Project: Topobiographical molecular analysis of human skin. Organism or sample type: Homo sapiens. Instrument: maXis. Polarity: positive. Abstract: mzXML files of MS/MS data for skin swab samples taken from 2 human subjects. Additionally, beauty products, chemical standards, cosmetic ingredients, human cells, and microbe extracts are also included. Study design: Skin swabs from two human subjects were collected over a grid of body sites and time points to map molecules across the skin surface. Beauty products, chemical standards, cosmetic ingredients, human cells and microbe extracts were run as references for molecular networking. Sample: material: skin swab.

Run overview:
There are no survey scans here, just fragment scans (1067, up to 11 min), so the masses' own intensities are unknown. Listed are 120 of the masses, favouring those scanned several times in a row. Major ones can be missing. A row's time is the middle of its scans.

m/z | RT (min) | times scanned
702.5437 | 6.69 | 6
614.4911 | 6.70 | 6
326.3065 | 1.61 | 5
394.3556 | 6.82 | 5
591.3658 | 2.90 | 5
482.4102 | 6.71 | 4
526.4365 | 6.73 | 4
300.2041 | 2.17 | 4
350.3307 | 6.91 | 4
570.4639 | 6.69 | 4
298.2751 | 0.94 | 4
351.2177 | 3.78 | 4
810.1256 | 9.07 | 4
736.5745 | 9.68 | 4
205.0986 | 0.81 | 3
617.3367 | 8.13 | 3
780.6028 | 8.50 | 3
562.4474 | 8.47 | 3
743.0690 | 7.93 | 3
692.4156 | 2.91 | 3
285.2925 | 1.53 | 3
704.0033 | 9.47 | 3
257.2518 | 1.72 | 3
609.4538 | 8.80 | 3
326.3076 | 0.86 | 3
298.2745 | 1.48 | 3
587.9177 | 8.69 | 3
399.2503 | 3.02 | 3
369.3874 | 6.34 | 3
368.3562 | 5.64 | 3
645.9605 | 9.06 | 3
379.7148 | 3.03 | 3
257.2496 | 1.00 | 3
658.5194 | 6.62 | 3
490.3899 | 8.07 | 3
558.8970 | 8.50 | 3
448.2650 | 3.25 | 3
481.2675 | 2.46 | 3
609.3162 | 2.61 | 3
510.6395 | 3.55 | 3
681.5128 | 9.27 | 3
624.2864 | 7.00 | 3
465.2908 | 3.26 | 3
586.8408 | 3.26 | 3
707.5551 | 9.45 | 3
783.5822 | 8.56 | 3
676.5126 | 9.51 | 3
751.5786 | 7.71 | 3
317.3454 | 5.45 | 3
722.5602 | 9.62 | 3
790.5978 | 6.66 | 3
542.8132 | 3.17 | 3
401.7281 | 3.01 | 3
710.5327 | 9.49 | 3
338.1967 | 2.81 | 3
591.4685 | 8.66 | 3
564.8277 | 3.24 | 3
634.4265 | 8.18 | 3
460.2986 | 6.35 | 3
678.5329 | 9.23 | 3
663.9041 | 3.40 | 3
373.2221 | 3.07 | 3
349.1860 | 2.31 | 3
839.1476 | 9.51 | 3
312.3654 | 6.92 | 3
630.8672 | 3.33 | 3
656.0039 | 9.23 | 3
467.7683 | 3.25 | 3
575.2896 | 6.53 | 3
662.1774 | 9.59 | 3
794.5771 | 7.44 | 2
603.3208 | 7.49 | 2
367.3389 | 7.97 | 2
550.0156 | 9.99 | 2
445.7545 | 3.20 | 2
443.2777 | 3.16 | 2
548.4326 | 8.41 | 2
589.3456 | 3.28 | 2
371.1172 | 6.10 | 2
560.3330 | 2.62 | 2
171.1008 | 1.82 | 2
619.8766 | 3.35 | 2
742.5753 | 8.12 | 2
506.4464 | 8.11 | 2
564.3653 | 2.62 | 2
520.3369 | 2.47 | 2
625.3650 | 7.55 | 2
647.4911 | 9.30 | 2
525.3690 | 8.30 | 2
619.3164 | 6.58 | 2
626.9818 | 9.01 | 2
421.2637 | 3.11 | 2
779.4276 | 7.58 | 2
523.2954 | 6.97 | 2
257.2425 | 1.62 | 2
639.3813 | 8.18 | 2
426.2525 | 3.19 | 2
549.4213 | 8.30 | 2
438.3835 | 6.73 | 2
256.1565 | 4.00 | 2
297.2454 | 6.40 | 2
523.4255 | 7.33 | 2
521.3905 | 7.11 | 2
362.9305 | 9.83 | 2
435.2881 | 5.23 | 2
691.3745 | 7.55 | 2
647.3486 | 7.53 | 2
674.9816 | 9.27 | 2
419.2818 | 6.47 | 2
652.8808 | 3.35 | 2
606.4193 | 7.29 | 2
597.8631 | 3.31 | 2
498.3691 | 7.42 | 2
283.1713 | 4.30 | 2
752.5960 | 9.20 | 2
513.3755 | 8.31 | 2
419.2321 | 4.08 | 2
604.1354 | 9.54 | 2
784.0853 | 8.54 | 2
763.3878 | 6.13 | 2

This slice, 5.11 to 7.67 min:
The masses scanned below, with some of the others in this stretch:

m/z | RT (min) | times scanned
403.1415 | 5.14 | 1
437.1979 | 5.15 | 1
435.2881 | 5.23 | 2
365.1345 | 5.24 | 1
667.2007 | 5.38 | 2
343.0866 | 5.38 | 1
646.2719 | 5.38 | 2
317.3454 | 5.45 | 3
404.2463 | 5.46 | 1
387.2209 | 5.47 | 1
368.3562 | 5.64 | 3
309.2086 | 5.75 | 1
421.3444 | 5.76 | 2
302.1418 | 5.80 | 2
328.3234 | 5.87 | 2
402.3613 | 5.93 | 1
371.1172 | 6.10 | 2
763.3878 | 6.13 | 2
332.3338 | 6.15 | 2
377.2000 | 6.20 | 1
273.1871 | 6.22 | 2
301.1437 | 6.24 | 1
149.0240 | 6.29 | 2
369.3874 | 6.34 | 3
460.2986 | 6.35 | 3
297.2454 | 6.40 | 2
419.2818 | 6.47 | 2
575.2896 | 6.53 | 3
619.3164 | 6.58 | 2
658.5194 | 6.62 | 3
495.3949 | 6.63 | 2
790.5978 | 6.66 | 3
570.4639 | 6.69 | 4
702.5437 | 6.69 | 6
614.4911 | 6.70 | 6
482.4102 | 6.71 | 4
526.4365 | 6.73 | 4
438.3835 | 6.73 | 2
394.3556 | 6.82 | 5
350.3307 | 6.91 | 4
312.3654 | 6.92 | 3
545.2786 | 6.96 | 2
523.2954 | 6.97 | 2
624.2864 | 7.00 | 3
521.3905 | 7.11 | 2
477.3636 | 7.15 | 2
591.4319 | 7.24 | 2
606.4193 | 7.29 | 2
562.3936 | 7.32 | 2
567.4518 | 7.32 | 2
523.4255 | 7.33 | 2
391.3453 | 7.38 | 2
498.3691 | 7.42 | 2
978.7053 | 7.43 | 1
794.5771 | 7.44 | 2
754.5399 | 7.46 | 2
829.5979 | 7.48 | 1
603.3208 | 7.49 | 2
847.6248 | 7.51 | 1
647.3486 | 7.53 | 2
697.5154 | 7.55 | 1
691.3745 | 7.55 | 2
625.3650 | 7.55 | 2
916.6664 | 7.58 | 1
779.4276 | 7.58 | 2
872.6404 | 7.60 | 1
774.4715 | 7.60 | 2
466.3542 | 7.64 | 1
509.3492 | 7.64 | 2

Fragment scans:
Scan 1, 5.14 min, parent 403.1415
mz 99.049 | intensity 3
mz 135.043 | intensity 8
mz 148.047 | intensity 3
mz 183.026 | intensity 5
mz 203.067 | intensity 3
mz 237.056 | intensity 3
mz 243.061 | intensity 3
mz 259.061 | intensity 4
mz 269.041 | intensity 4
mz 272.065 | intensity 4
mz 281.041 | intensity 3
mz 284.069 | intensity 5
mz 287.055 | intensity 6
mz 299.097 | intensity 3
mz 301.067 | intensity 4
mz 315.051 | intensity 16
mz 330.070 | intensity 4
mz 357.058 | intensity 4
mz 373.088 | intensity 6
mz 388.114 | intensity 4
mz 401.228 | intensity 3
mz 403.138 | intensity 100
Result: Tentative composition C21H23O8+. A better scan would help confirm this. (p = 0.79).
Ranked candidates for C21H22O8 [M+H]+:
- Nobiletin, COc1ccc(-c2cc(=O)c3c(OC)c(OC)c(OC)c(OC)c3o2)cc1OC: 0.14
- COc1ccc(OC)c(-c2cc(=O)c3c(OC)c(OC)c(OC)c(OC)c3o2)c1: 0.08
- something else: 0.78
Fragment ions:
- m/z 135.043 C8H7O2+
- m/z 183.026 C8H7O5+
- m/z 203.067 C12H11O3+
- m/z 243.061 C14H11O4+
- m/z 259.061 C14H11O5+
- m/z 269.041 C15H9O5+
- m/z 287.055 C15H11O6+
- m/z 301.067 C16H13O6+
- m/z 315.051 C16H11O7+
- m/z 373.088 C19H17O8+
- m/z 403.138 precursor

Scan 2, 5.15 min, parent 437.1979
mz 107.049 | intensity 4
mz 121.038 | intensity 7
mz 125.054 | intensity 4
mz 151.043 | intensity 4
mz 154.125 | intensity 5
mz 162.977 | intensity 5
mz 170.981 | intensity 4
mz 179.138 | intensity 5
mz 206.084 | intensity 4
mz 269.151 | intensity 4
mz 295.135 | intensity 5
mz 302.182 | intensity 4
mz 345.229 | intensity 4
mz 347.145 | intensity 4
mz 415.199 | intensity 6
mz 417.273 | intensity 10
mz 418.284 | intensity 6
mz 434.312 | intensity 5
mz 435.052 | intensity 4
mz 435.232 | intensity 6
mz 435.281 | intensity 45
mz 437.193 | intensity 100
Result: Tentative composition C22H27FN4NaO3+. Another ion of the same compound would help confirm this.

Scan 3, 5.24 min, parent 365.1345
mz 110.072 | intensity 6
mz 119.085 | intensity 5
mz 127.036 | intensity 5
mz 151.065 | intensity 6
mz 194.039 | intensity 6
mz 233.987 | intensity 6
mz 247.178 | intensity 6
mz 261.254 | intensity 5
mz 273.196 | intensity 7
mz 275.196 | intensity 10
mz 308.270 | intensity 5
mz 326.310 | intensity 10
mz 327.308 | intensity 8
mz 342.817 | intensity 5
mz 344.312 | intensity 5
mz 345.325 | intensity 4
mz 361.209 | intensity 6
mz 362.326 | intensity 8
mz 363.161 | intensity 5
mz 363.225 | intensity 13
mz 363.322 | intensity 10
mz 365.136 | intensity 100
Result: The ion is C20H22NaO5+. Another ion of the same compound would help confirm this.

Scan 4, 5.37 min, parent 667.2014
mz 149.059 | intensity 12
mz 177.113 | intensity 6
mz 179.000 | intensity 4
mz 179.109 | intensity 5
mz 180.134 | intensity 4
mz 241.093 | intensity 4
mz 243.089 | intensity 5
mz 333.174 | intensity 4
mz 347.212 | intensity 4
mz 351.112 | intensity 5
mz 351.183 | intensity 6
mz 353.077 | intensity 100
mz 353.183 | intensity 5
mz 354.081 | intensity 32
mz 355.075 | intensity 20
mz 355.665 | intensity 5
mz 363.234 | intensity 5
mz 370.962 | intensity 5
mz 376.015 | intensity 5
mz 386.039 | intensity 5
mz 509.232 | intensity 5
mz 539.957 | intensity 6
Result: Tentative composition C32H36NaO14+. A better scan would help confirm this. (p = 0.79).
Fragment ions:
- m/z 149.059 C9H9O2+
- m/z 241.093 C8H17O8+
- m/z 353.183 C24H26NaO+

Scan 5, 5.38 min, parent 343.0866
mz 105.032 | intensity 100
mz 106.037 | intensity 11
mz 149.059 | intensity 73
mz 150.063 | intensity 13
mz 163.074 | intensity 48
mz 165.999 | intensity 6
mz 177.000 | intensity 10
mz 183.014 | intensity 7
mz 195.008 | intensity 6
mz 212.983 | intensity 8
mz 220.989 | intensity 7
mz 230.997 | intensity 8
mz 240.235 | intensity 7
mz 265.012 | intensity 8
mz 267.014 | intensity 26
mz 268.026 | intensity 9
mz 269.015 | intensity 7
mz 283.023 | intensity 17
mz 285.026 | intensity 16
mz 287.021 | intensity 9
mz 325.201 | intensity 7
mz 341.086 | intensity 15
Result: Likely calcium adduct ion: CaC14H23O5S+. (p = 0.53)

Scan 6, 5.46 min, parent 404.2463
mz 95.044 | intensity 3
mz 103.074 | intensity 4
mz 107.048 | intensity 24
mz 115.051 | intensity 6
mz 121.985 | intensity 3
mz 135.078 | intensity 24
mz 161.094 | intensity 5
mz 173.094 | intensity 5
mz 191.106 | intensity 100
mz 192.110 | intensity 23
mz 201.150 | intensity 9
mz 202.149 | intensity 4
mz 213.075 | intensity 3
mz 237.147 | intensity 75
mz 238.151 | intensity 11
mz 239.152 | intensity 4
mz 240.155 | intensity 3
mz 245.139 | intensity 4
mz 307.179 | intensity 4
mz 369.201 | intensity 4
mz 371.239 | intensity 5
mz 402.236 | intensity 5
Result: Tentative composition C23H34NO5+. A better scan would help confirm this. (p = 0.75).
Fragment ions:
- m/z 107.048 C7H7O+
- m/z 135.078 C9H11O+
- m/z 161.094 C11H13O+
- m/z 173.094 C12H13O+
- m/z 191.106 C12H15O2+
- m/z 237.147 C14H21O3+
- m/z 369.201 C23H29O4+

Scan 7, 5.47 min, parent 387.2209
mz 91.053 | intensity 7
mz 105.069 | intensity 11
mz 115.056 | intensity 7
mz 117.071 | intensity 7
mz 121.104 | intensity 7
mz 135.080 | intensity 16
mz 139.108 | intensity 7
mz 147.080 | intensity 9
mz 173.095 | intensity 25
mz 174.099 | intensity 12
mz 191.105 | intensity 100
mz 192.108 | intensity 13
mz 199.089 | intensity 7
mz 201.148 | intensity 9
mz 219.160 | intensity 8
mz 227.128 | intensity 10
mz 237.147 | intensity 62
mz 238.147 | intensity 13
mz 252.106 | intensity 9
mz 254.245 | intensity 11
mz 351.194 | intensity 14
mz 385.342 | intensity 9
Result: Likely formula C23H30O5 ([M+H]+, ion C23H31O5+). (p = 0.75).
Ranked candidates for C23H30O5 [M+H]+:
- CCOCC(O)COc1ccc(C(C)(C)c2ccc(OCC3CO3)cc2)cc1: 0.38
- something else: 0.62
Fragment ions:
- m/z 91.053 C7H7+
- m/z 105.069 C8H9+
- m/z 135.080 C9H11O+
- m/z 147.080 C10H11O+
- m/z 173.095 C12H13O+
- m/z 191.105 C12H15O2+
- m/z 201.148 C11H21O3+
- m/z 219.160 C11H23O4+
- m/z 227.128 C12H19O4+
- m/z 237.147 C14H21O3+
- m/z 351.194 C23H27O3+

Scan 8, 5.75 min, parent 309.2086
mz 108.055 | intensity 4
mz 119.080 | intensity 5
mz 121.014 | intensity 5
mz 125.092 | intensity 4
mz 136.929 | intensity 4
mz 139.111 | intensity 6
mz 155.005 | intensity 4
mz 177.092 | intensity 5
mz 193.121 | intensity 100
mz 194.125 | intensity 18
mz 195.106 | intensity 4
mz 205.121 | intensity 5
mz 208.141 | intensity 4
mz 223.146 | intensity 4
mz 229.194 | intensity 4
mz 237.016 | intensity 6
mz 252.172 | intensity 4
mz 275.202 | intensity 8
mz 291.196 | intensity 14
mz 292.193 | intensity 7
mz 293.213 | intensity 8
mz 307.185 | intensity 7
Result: A weak lead: FA 18:4;O2, C18H28O4, [M+H]+. (p = 0.53).
Fragment ions:
- m/z 139.111 C9H15O+
- m/z 177.092 C11H13O2+
- m/z 193.121 C12H17O2+
- m/z 205.121 C13H17O2+
- m/z 223.146 C17H19+
- m/z 229.194 C17H25+
- m/z 291.196 C18H27O3+

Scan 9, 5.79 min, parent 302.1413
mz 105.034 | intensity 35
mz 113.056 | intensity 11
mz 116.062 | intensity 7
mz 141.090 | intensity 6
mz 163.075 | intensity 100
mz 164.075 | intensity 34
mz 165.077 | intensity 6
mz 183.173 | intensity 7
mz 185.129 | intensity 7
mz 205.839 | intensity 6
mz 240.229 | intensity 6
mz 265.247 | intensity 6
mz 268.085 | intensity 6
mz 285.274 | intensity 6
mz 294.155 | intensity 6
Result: Tentative composition C17H20NO4+. Another ion of the same compound would help confirm this. (p = 0.54).
Fragment ions:
- m/z 105.034 C7H5O+
- m/z 141.090 C8H13O2+
- m/z 163.075 C10H11O2+

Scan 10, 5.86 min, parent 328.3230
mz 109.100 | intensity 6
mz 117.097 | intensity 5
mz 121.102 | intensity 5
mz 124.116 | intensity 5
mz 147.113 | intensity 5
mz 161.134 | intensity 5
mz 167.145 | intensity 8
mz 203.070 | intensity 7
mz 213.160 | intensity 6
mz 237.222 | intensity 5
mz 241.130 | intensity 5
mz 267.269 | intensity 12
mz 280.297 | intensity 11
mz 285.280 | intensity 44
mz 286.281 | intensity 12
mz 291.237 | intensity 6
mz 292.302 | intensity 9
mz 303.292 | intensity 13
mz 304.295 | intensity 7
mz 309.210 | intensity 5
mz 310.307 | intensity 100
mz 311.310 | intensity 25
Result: Tentative composition C20H42NO2+. (p = 0.88).
Ranked candidates for C20H41NO2 [M+H]+:
- NAE 18:0, CCCCCCCCCCCCCCCCCC(=O)NCCO: 0.07
- N,N-Dimethylsphingosine, CCCCCCCCCCCCCC=CC(O)C(CO)N(C)C: 0.06
- 6-(tetradecylamino)hexanoic acid, CCCCCCCCCCCCCCNCCCCCC(=O)O: 0.05
- something else: 0.82
Fragment ions:
- m/z 109.100 C8H13+
- m/z 121.102 C9H13+
- m/z 267.269 C18H35O+
- m/z 280.297 C19H38N+
- m/z 285.280 C18H37O2+
- m/z 310.307 C20H40NO+

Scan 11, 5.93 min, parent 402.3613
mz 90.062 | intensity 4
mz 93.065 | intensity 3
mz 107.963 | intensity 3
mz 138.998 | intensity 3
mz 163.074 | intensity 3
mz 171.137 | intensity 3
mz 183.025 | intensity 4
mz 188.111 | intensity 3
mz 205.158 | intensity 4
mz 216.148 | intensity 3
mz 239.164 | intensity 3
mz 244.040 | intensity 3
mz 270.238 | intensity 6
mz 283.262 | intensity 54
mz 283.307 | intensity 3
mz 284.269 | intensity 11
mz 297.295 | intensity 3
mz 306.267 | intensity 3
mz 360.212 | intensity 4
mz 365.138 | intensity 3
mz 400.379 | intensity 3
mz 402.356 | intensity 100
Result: Tentatively 2-hexadecanoyloxyethyl-bis(2-hydroxyethyl)-methylazanium, CCCCCCCCCCCCCCCC(=O)OCC[N+](C)(CCO)CCO or a related isomer (C23H48NO4, [M]+). A better scan would help confirm this. (p = 0.62).
Fragment ions:
- m/z 171.137 C10H19O2+
- m/z 205.158 C14H21O+
- m/z 283.262 C18H35O2+
- m/z 402.356 precursor

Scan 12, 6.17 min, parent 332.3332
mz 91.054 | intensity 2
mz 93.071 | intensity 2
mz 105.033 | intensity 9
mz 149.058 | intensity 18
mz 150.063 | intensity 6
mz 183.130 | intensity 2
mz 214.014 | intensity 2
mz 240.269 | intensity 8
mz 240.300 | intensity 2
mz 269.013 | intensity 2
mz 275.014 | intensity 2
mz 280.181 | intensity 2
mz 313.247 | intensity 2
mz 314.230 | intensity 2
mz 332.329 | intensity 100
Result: Tentative composition C23H42N+.

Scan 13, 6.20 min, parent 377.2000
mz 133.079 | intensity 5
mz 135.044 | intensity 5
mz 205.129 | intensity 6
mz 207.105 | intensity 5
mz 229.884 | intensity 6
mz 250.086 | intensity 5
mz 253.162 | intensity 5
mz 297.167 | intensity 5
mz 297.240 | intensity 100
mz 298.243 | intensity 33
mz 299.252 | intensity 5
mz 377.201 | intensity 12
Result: Likely formula C16H34O6S ([M+Na]+, ion C16H34NaO6S+). (p = 0.81).
Ranked candidates for C16H34O6S [M+Na]+:
- 2-(2-dodecoxyethoxy)ethyl hydrogen sulfate, CCCCCCCCCCCCOCCOCCOS(=O)(=O)O: 0.46
- something else: 0.54
Fragment ions:
- m/z 135.044 C8H7O2+
- m/z 207.105 C9H19O3S+
- m/z 297.240 C16H34NaO3+

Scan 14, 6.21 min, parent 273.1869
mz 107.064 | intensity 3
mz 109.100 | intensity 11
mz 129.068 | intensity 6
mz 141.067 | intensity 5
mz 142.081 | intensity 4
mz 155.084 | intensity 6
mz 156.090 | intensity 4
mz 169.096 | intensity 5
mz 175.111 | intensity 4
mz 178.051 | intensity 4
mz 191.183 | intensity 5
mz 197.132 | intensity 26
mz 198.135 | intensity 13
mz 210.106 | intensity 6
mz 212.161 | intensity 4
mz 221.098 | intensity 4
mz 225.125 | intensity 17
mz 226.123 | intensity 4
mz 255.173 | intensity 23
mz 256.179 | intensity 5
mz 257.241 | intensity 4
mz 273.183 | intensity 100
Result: [M+H]+ of C18H24O2; best candidate, uncertain: Galaxolidone, CC1COC(=O)c2cc3c(cc21)C(C)(C)C(C)C3(C)C. (p = 0.52).
Ranked candidates for C18H24O2 [M+H]+:
- Galaxolidone, CC1COC(=O)c2cc3c(cc21)C(C)(C)C(C)C3(C)C: 0.52
- something else: 0.48
Fragment ions:
- m/z 109.100 C8H13+
- m/z 129.068 C10H9+
- m/z 155.084 C12H11+
- m/z 175.111 C12H15O+
- m/z 197.132 C15H17+
- m/z 225.125 C16H17O+
- m/z 255.173 C18H23O+
- m/z 273.183 precursor

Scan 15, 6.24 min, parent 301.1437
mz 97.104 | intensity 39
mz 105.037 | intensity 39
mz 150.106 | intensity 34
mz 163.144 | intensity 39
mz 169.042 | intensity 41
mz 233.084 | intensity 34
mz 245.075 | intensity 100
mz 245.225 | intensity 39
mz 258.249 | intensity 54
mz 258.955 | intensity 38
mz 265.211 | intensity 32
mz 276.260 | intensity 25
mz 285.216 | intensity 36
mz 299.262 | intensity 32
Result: Tentative composition C16H22NaO4+. A better scan would help confirm this.

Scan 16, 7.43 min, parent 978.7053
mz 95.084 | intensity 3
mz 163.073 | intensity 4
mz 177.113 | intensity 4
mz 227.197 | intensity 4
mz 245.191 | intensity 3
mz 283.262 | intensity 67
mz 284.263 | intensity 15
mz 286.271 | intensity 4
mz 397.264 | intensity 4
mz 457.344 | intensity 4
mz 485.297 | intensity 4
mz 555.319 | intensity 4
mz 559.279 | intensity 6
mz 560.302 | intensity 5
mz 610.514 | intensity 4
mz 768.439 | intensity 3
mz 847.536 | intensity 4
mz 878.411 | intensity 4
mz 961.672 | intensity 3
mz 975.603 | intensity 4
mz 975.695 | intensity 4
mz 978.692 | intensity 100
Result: A weak lead: PI 43:2, C52H97O13P, [M+NH4]+. A better scan would help confirm this. (p = 0.68).
Fragment ions:
- m/z 95.084 C7H11+
- m/z 163.073 C10H11O2+
- m/z 227.197 C14H27O2+
- m/z 245.191 C17H25O+
- m/z 283.262 C18H35O2+
- m/z 286.271 C17H36NO2+
- m/z 559.279 C24H48O12P+
- m/z 610.514 C33H73NO6P+
- m/z 961.672 C52H98O13P+
- m/z 978.692 precursor

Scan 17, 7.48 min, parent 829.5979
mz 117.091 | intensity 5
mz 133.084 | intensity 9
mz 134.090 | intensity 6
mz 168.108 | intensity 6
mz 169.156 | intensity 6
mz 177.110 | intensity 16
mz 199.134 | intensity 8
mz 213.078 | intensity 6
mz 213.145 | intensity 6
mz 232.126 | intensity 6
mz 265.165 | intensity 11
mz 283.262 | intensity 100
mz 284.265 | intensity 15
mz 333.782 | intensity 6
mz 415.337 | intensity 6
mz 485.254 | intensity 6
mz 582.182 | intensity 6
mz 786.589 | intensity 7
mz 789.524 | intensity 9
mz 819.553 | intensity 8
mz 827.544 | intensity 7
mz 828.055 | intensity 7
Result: Tentative composition C46H86O10P+. Another ion of the same compound would help confirm this. (p = 0.63).
Fragment ions:
- m/z 117.091 C6H13O2+
- m/z 169.156 C11H21O+
- m/z 213.145 C12H21O3+
- m/z 265.165 C12H25O6+
- m/z 283.262 C18H35O2+
- m/z 485.254 C21H42O10P+

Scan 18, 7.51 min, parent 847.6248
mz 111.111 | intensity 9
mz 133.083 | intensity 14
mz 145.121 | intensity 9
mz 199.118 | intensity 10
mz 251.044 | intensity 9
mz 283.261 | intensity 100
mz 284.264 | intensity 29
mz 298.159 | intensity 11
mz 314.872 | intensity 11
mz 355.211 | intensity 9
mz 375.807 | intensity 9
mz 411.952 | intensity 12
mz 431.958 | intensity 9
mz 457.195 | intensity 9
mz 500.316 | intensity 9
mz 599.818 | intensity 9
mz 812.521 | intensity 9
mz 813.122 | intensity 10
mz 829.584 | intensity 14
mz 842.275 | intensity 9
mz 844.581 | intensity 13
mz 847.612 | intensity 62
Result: Tentative composition C46H89NO10P+.

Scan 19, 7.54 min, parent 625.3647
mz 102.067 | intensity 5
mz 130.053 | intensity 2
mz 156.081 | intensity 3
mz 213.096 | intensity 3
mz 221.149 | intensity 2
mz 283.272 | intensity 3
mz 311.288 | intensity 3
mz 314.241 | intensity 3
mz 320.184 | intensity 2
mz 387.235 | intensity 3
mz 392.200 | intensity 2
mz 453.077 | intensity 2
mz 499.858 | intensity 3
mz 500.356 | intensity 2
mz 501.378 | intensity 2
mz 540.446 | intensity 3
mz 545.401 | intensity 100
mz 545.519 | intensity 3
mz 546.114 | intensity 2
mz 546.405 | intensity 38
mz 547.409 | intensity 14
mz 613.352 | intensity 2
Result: Likely formula C28H58O11S ([M+Na]+, ion C28H58NaO11S+). (p = 0.79). Class: Organic sulfuric acids and derivatives.
Ranked candidates for C28H58O11S [M+Na]+:
- CCCCCCCCCCCCCCOCCOCCOCCOCCOCCOCCOCCOS(=O)(=O)O: 0.51
- something else: 0.49
Fragment ions:
- m/z 545.401 C28H58NaO8+

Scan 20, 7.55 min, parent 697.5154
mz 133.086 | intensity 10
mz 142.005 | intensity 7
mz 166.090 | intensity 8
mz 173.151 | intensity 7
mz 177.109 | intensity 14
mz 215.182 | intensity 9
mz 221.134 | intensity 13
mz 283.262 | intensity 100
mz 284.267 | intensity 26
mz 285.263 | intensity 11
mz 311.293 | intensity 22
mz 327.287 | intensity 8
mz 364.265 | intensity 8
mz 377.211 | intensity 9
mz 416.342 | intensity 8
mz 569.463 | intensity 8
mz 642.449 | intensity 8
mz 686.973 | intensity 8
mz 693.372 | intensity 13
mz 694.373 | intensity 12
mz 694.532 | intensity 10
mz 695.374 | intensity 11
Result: Tentatively CCCCCCCCCCCCCCCC(=O)OCCOCCOCCOCCOCCOCCOCCOCCOCCOCCO or a related isomer (C36H72O12, [M+H]+). A better scan would help confirm this. (p = 0.51).
Fragment ions:
- m/z 133.086 C6H13O3+
- m/z 173.151 C10H21O2+
- m/z 177.109 C8H17O4+
- m/z 283.262 C18H35O2+
- m/z 311.293 C20H39O2+
- m/z 327.287 C20H39O3+

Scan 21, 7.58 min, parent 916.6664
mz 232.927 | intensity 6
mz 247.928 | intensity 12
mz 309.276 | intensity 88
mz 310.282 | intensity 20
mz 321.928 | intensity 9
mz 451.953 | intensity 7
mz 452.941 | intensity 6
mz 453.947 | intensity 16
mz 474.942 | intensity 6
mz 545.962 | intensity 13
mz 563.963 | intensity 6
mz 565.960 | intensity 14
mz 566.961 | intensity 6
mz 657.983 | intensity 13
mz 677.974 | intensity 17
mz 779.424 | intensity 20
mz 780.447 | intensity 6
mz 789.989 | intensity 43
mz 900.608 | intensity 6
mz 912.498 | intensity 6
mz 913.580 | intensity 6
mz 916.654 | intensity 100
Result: Tentative composition C50H95NO11P+. Another ion of the same compound would help confirm this.

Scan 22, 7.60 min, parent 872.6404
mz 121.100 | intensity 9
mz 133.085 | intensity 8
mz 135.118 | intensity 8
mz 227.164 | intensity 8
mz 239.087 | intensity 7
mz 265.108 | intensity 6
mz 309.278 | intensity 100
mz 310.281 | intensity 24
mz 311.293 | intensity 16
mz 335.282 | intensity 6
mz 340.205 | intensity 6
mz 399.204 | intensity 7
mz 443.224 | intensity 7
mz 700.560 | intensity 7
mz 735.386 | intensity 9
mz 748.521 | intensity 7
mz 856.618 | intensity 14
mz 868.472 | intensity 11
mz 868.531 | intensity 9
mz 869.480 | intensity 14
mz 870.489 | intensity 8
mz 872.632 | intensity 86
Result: Tentative composition C48H91NO10P+.
Fragment ions:
- m/z 121.100 C9H13+
- m/z 227.164 C13H23O3+
- m/z 239.087 C19H11+
- m/z 309.278 C20H37O2+
- m/z 311.293 C20H39O2+
- m/z 872.632 precursor

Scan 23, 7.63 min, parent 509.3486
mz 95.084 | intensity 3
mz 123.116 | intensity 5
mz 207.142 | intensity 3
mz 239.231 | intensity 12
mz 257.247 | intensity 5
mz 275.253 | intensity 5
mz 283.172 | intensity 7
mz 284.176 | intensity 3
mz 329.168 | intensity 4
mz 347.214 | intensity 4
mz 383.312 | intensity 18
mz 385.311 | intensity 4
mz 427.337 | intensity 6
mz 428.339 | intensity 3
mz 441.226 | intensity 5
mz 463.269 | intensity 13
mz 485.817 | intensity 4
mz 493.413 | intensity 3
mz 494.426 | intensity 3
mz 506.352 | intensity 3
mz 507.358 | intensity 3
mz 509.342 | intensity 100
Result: Tentative composition C27H50NaO7+. Another ion of the same compound would help confirm this.

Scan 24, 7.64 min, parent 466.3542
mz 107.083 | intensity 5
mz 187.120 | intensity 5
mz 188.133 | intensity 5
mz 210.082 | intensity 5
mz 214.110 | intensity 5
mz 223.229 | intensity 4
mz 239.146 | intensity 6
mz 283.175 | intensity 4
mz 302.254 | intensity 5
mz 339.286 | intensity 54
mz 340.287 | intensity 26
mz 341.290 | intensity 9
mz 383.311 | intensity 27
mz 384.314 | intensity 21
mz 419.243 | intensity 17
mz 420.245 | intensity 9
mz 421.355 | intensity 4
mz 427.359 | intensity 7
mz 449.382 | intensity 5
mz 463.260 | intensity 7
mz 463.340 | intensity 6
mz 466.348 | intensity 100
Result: Tentative composition C25H49NNaO5+. Another ion of the same compound would help confirm this.

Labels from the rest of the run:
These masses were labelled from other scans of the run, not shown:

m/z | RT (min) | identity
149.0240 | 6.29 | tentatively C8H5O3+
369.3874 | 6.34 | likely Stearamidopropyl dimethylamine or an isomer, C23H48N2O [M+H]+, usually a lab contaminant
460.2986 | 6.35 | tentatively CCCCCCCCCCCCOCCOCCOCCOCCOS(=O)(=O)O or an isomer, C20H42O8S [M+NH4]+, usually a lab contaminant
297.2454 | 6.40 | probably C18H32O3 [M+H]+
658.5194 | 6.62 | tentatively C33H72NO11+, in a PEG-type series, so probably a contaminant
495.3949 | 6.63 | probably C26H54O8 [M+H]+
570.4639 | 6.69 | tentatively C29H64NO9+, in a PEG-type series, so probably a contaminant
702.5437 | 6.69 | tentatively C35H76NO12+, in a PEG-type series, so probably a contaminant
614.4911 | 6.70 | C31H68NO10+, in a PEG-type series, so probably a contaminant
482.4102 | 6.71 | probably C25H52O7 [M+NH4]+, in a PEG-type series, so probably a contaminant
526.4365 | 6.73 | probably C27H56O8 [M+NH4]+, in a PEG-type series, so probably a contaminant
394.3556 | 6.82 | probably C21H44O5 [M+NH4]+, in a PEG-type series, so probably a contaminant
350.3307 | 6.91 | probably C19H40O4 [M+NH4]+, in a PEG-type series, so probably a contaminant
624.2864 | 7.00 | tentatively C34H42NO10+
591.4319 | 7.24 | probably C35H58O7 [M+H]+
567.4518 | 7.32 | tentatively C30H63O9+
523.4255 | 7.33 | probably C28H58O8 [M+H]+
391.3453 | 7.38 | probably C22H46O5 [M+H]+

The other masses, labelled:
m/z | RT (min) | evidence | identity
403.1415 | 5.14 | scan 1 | tentatively C21H23O8+
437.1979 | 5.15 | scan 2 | tentatively C22H27FN4NaO3+
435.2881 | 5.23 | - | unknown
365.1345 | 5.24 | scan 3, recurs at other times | probably C20H22NaO5+ (perhaps background, or a peak's tail)
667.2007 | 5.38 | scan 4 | tentatively C32H36NaO14+
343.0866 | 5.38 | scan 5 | probably a calcium adduct ion
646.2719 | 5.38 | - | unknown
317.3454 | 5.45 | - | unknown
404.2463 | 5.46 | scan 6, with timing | probably [M+NH4]+ of the molecule that gives 387.2209 (C23H30O5)
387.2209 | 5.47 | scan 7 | probably C23H30O5 [M+H]+
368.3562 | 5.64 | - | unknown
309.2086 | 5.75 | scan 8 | tentatively FA 18:4;O2, C18H28O4 [M+H]+
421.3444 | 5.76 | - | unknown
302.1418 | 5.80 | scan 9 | tentatively C17H20NO4+
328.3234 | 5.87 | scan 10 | tentatively C20H42NO2+
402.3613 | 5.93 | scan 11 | tentatively 2-hexadecanoyloxyethyl-bis(2-hydroxyethyl)-methylazanium or an isomer, C23H48NO4 [M]+, usually a lab contaminant
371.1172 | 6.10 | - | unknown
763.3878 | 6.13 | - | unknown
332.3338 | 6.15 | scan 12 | tentatively C23H42N+
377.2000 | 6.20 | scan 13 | probably C16H34O6S [M+Na]+
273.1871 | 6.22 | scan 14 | tentatively Galaxolidone, C18H24O2 [M+H]+, usually a lab contaminant
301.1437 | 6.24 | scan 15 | tentatively C16H22NaO4+
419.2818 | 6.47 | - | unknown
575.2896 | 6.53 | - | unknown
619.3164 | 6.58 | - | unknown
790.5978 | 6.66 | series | probably a PEG-type polymer or detergent, in a series with steps of C2H4O
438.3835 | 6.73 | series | probably a PEG-type polymer or detergent, in a series with steps of C2H4O
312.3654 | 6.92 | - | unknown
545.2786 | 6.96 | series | probably a PEG-type polymer or detergent, in a series with steps of C2H4O
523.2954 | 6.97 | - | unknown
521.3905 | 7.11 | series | probably a PEG-type polymer or detergent, in a series with steps of C2H4O
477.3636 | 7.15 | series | probably a PEG-type polymer or detergent, in a series with steps of C2H4O
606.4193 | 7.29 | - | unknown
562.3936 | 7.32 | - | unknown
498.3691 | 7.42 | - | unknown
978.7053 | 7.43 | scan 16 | tentatively PI 43:2, C52H97O13P [M+NH4]+
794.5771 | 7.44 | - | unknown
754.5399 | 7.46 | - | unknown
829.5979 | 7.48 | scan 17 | tentatively C46H86O10P+
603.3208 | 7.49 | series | probably a PEG-type polymer or detergent, in a series with steps of C2H4O
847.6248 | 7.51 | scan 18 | perhaps an isotope peak of C46H89NO10P+
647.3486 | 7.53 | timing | probably [M+2Na-H]+ of the molecule that gives 625.3650 (C28H58O11S)
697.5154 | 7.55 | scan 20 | tentatively CCCCCCCCCCCCCCCC(=O)OCCOCCOCCOCCOCCOCCOCCOCCOCCOCCO or an isomer, C36H72O12 [M+H]+, usually a lab contaminant
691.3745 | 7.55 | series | probably a PEG-type polymer or detergent, in a series with steps of C2H4O
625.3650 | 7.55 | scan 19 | probably C28H58O11S [M+Na]+
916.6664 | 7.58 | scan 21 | tentatively C50H95NO11P+
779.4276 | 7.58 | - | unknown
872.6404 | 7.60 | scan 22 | tentatively C48H91NO10P+
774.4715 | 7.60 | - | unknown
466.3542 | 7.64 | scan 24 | tentatively C25H49NNaO5+
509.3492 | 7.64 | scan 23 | tentatively C27H50NaO7+

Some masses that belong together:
- At 5.47 min, 2 masses probably come from one molecule, C23H30O5: 387.2209 [M+H]+ and 404.2463 [M+NH4]+.
- At 7.55 min, 2 masses probably come from one molecule, C28H58O11S: 625.3650 [M+Na]+ and 647.3486 [M+2Na-H]+.